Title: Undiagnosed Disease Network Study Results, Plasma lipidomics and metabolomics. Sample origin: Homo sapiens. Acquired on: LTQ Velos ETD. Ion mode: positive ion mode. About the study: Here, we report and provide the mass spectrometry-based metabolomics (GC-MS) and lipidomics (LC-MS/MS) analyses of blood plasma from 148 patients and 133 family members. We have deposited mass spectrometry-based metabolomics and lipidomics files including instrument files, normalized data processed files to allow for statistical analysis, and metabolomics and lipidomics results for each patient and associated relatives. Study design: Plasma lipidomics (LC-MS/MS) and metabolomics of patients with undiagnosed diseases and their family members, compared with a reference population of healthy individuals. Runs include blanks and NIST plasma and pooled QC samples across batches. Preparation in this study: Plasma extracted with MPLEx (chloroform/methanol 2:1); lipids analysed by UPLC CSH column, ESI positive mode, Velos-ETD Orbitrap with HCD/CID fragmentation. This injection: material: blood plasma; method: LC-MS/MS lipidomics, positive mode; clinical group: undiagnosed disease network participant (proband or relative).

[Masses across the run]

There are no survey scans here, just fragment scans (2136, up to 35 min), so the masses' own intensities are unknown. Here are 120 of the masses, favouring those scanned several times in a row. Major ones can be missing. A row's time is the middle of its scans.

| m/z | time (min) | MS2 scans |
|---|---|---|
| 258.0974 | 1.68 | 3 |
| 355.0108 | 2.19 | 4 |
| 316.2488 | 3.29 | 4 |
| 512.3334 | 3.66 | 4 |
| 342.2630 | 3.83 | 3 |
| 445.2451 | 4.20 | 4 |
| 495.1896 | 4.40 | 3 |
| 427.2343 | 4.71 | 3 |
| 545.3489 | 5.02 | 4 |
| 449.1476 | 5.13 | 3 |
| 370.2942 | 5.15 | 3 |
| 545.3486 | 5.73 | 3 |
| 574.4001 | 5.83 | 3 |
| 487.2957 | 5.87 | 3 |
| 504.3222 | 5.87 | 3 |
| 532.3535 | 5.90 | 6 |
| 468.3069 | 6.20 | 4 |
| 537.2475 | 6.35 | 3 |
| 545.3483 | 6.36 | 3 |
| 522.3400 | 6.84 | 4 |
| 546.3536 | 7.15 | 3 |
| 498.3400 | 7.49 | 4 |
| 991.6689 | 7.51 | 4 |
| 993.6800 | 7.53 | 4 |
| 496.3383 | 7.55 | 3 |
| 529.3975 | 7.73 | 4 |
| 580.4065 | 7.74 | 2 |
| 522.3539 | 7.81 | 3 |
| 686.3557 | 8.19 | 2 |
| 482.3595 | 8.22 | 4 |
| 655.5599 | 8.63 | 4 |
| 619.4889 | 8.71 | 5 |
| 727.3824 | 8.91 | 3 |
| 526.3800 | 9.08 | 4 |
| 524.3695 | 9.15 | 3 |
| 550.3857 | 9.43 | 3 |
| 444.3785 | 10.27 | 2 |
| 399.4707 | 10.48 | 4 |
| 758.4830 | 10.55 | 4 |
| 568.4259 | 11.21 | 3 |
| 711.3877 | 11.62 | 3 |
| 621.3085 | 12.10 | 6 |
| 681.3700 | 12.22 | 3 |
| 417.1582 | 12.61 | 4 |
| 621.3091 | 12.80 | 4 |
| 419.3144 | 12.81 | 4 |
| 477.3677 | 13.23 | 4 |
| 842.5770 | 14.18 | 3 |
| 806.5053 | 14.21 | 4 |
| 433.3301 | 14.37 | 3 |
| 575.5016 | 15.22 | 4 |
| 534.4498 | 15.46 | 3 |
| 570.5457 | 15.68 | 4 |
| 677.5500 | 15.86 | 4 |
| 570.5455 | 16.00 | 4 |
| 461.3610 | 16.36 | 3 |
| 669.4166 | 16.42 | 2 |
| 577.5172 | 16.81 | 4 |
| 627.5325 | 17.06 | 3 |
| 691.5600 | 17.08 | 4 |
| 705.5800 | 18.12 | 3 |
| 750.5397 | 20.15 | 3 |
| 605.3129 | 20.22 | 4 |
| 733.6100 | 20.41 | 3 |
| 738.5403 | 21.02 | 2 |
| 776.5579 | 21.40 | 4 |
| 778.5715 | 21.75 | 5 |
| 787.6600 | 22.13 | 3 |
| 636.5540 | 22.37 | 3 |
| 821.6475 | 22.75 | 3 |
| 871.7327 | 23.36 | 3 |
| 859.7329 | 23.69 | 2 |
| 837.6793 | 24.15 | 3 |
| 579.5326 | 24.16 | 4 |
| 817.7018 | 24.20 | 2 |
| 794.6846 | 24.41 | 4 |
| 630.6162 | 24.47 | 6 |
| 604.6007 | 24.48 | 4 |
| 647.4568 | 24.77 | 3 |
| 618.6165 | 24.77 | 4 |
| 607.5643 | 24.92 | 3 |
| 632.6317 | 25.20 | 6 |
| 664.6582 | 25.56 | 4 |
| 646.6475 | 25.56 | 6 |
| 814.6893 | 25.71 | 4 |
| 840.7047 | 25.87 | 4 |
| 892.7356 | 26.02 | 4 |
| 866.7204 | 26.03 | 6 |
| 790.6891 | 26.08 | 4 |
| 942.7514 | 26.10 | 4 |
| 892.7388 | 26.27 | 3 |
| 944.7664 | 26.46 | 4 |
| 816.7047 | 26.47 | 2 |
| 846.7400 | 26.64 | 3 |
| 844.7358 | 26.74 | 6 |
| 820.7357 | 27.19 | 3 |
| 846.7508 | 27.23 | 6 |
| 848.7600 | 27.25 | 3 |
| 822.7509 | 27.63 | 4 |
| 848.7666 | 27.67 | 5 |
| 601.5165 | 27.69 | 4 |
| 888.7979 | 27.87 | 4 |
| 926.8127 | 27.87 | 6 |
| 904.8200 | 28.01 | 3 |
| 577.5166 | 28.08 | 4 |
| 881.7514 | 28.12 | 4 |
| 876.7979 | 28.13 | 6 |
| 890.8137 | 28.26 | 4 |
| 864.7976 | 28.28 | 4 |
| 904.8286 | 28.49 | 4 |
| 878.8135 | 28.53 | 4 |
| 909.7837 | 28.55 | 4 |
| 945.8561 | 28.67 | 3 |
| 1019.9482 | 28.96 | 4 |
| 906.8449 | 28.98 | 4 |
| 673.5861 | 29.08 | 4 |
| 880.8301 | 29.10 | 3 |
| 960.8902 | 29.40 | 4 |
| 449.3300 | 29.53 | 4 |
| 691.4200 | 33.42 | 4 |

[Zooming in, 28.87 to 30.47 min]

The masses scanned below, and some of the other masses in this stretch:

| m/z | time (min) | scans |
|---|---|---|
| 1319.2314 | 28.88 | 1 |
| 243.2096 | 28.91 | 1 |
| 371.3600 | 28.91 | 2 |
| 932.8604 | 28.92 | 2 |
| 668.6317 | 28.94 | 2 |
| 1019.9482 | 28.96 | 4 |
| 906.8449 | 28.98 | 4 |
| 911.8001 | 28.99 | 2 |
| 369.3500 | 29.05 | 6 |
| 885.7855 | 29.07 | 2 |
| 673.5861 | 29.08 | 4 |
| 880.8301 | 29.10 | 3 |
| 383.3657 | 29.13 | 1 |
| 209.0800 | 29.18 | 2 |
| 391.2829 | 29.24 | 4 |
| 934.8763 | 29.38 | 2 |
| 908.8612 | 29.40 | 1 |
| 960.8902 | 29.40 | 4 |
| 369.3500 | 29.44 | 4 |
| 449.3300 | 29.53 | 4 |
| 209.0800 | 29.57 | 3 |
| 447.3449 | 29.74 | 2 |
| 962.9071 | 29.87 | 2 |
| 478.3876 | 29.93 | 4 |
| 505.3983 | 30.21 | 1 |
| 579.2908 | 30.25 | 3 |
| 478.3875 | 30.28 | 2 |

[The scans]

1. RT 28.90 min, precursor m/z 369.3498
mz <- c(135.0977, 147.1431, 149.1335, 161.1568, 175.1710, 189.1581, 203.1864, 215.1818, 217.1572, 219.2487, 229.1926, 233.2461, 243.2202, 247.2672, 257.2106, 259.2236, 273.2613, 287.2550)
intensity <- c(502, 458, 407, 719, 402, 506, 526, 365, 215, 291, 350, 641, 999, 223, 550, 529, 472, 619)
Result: Ion formula probably C27H45+. This scan alone may not settle the call. Some main peaks are unassigned, so the spectrum may be mixed.

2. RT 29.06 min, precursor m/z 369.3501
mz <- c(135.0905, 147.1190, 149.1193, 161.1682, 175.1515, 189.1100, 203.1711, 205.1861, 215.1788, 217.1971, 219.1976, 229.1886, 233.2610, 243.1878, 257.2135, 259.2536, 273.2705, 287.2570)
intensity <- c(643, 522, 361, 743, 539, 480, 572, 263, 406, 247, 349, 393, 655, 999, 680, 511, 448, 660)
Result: Ion formula probably C27H45+. This scan alone may not settle the call. Some main peaks are unassigned, so the spectrum may be mixed.

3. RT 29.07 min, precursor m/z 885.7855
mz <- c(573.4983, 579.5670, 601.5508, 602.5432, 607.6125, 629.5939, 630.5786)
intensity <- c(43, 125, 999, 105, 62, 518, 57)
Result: Ion C55H106NaO6+, likely [M+Na]+ of C55H106O6; structure open. Confidence 0.92. Likely class: Glycerolipids. This scan alone may not settle the call.
Peaks: 601.5508: C38H74NaO3+

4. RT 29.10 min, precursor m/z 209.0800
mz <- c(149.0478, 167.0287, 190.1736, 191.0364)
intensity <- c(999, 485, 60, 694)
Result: Ion formula probably C11H13O4+. This scan alone may not settle the call. Some main peaks are unassigned, so the spectrum may be mixed.

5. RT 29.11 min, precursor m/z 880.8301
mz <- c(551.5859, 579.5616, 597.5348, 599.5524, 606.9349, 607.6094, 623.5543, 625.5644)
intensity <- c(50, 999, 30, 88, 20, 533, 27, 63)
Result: Appears at about the same time as scan 3, and the two masses fit one molecule, C55H106O6, as [M+Na]+ there and [M+NH4]+ here. So this ion is probably C55H110NO6+.

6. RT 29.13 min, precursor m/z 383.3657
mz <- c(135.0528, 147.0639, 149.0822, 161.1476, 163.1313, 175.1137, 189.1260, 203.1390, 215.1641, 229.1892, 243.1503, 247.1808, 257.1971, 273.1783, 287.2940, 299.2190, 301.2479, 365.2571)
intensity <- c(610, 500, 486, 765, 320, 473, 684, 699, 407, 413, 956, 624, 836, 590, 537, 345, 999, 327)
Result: The ion is C28H47+. This scan alone may not settle the call. Some main peaks are unassigned, so the spectrum may be mixed.

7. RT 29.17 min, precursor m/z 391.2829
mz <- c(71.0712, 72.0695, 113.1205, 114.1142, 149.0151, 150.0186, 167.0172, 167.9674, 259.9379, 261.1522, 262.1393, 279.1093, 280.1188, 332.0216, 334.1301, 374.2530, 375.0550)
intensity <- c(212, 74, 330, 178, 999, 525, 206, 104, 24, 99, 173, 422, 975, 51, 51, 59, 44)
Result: Ion formula probably C24H39O4+. This scan alone may not settle the call. Some main peaks are unassigned, so the spectrum may be mixed.

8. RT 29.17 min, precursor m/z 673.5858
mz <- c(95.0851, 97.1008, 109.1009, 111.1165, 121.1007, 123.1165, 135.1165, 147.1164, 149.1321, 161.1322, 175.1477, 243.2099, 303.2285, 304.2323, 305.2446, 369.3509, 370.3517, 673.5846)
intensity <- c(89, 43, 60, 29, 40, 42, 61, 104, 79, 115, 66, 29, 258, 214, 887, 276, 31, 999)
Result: Ion formula probably C45H78NaO2+. This scan alone may not settle the call. Confidence 0.65.
Peaks: 673.5846: C45H78NaO2+ precursor; 369.3509: C27H45+; 305.2446: C18H34NaO2+; 303.2285: C18H32NaO2+; 175.1477: C13H19+; 161.1322: C12H17+; 149.1321: C11H17+; 147.1164: C11H15+; 135.1165: C10H15+; 123.1165: C9H15+; 121.1007: C9H13+; 109.1009: C8H13+; 97.1008: C7H13+; 95.0851: C7H11+

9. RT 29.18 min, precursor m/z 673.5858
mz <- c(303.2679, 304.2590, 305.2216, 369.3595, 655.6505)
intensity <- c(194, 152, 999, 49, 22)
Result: Ion formula probably C45H78NaO2+. This ion alone may not settle the call.

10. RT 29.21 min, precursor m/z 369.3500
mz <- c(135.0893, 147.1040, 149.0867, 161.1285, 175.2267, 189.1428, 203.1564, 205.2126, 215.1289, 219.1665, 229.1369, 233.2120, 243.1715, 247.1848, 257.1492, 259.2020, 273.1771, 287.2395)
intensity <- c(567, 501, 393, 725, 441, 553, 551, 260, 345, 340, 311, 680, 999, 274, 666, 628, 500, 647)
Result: The ion is C27H45+. This scan alone may not settle the call. Some main peaks are unassigned, so the spectrum may be mixed.

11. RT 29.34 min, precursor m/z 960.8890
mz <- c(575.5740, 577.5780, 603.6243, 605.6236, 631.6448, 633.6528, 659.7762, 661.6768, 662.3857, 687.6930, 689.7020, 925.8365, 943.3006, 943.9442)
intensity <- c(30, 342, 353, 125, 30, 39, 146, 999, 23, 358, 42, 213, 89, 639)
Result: The ion is C61H118NO6+. This scan alone may not settle the call.

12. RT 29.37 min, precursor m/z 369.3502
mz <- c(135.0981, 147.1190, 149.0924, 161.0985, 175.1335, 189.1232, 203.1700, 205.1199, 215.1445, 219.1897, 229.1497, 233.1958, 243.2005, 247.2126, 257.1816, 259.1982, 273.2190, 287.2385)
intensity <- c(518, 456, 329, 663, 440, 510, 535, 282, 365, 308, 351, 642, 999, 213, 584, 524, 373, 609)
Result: The ion is C27H45+. This scan alone may not settle the call. Some main peaks are unassigned, so the spectrum may be mixed.

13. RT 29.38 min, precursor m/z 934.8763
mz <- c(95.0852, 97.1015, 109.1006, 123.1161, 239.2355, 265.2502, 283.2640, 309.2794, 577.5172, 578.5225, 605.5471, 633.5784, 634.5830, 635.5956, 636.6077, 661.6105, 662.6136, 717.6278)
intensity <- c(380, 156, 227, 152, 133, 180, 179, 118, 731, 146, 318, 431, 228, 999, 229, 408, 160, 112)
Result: Level 3: TG 56:1 | C59H112O6 | [M+NH4]+.
Peaks: 661.6105: C43H81O4+; 635.5956: C41H79O4+; 633.5784: C41H77O4+; 605.5471: C39H73O4+; 577.5172: C37H69O4+; 309.2794: C20H37O2+; 239.2355: C16H31O+; 123.1161: C9H15+; 109.1006: C8H13+; 97.1015: C7H13+; 95.0852: C7H11+

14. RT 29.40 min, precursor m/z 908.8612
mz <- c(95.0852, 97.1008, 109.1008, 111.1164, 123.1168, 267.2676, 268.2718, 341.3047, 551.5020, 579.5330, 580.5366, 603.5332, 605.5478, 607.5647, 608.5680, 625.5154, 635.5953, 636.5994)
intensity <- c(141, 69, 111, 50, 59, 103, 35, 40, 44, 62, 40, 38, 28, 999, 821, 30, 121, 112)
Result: Lipid: TG 54:0 (C57H110O6, [M+NH4]+).
Peaks: 635.5953: C41H79O4+; 607.5647: C39H75O4+; 579.5330: C37H71O4+; 551.5020: C35H67O4+; 267.2676: C18H35O+; 123.1168: C9H15+; 111.1164: C8H15+; 109.1008: C8H13+; 97.1008: C7H13+; 95.0852: C7H11+

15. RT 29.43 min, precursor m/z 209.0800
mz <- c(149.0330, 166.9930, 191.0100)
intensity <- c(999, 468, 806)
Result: Ion formula probably C11H13O4+. Some main peaks are unassigned, so the spectrum may be mixed.

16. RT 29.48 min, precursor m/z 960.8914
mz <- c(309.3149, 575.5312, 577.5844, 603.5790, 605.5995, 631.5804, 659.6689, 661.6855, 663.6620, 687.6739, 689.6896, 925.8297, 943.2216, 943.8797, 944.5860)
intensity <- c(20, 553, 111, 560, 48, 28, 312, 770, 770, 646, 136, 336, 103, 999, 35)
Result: Ion formula probably C61H118NO6+.

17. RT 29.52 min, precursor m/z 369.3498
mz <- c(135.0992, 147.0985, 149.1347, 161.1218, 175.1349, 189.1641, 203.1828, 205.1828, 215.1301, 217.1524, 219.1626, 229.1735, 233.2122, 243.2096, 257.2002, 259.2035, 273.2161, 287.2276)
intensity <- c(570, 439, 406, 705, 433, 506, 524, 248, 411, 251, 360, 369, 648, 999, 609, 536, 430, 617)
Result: Ion formula probably C27H45+. Some main peaks are unassigned, so the spectrum may be mixed.

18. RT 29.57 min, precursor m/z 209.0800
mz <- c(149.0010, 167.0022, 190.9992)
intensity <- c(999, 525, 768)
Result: Ion formula probably C11H13O4+. This scan alone may not settle the call. Some main peaks are unassigned, so the spectrum may be mixed.

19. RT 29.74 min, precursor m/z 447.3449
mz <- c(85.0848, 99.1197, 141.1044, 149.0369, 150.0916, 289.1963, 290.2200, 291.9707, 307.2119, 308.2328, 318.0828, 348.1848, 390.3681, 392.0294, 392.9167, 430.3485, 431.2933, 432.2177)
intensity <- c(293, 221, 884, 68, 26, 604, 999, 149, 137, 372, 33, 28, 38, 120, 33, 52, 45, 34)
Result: Ion formula probably C28H47O4+. This scan alone may not settle the call. Some main peaks are unassigned, so the spectrum may be mixed.

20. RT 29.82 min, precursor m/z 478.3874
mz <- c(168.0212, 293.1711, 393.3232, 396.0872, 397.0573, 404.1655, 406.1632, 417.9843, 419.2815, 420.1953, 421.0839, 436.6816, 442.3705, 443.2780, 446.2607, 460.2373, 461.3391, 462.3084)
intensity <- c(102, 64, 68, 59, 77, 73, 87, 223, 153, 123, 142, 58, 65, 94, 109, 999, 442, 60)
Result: Ion formula probably C29H52NO4+. This scan alone may not settle the call. Some main peaks are unassigned, so the spectrum may be mixed.

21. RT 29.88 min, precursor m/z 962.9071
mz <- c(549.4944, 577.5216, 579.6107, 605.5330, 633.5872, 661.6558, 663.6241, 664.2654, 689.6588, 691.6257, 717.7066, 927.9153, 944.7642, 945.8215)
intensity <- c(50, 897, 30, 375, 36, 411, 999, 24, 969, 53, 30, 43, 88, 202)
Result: Ion C61H120NO6+, likely [M+NH4]+ of C61H116O6; structure open.

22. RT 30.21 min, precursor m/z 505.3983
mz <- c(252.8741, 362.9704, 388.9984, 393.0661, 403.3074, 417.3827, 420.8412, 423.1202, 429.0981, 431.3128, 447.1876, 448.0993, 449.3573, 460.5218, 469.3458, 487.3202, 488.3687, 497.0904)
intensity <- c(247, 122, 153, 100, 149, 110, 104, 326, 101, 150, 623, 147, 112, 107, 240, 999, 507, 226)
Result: Ion formula probably C30H53N2O4+. This scan alone may not settle the call.

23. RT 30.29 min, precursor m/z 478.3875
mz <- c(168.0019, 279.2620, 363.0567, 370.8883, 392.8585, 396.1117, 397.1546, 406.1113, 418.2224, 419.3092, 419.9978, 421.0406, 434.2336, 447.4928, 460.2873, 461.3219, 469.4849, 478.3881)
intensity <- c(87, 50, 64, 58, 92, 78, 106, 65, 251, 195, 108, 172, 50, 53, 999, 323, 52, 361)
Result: Ion formula probably C29H52NO4+. This scan alone may not settle the call. Some main peaks are unassigned, so the spectrum may be mixed.

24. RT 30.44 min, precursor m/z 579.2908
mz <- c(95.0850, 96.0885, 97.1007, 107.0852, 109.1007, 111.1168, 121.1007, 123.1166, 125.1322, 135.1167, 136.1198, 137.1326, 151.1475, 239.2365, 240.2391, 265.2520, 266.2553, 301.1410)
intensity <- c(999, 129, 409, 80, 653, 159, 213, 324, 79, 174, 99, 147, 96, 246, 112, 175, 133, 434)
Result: Ion formula probably C32H44NaO8+. This ion alone may not settle the call. Confidence 0.58.
Peaks: 301.1410: C16H22NaO4+; 265.2520: C18H33O+; 239.2365: C16H31O+; 151.1475: C11H19+; 137.1326: C10H17+; 135.1167: C10H15+; 125.1322: C9H17+; 123.1166: C9H15+; 121.1007: C9H13+; 111.1168: C8H15+; 109.1007: C8H13+; 107.0852: C8H11+; 97.1007: C7H13+; 95.0850: C7H11+

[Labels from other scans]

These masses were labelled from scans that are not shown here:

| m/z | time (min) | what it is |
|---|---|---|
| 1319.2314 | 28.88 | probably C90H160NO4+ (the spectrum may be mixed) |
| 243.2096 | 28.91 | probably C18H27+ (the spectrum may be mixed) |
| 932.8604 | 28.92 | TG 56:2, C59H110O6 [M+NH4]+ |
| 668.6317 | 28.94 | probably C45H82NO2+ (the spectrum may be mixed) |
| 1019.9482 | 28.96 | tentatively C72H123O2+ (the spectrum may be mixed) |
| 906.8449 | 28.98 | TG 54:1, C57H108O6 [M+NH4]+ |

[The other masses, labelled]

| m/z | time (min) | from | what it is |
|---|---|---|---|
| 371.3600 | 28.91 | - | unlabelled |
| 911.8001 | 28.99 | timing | probably [M+Na]+ of the molecule that gives 906.8449 (TG 54:1) |
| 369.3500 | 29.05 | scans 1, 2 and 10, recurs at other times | tentatively C27H45+ (the spectrum may be mixed) (perhaps background, or a peak's tail) |
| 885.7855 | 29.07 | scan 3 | probably C55H106O6 [M+Na]+ |
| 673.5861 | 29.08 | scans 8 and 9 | tentatively C45H78NaO2+ |
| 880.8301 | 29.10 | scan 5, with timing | probably [M+NH4]+ of the molecule that gives 885.7855 (C55H106O6) |
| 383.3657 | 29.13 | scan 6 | probably C28H47+ (the spectrum may be mixed) |
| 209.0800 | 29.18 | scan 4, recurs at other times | tentatively C11H13O4+ (the spectrum may be mixed) (perhaps background, or a peak's tail) |
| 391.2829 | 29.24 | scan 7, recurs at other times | tentatively C24H39O4+ (the spectrum may be mixed) (perhaps background, or a peak's tail) |
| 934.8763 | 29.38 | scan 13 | TG 56:1, C59H112O6 [M+NH4]+ |
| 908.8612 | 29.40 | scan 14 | TG 54:0, C57H110O6 [M+NH4]+ |
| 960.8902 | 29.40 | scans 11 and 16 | probably C61H118NO6+ |
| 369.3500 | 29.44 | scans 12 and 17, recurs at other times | probably C27H45+ (the spectrum may be mixed) (perhaps background, or a peak's tail) |
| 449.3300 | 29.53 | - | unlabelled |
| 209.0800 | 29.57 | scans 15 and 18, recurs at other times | tentatively C11H13O4+ (the spectrum may be mixed) (perhaps background, or a peak's tail) |
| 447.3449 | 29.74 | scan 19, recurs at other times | tentatively C28H47O4+ (the spectrum may be mixed) (perhaps background, or a peak's tail) |
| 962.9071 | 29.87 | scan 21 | probably C61H116O6 [M+NH4]+ |
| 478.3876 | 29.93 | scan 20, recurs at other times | tentatively C29H52NO4+ (the spectrum may be mixed) (perhaps background, or a peak's tail) |
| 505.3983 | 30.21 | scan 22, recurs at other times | tentatively C30H53N2O4+ (perhaps background, or a peak's tail) |
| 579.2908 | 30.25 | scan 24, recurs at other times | tentatively C32H44NaO8+ (perhaps background, or a peak's tail) |
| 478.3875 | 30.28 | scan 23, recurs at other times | tentatively C29H52NO4+ (the spectrum may be mixed) (perhaps background, or a peak's tail) |

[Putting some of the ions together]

- At 28.98 min, 2 masses probably come from one molecule, TG 54:1 (C57H108O6): 906.8449 [M+NH4]+ and 911.8001 [M+Na]+.
- At 29.07 min, 2 masses probably come from one molecule, C55H106O6: 885.7855 [M+Na]+ and 880.8301 [M+NH4]+.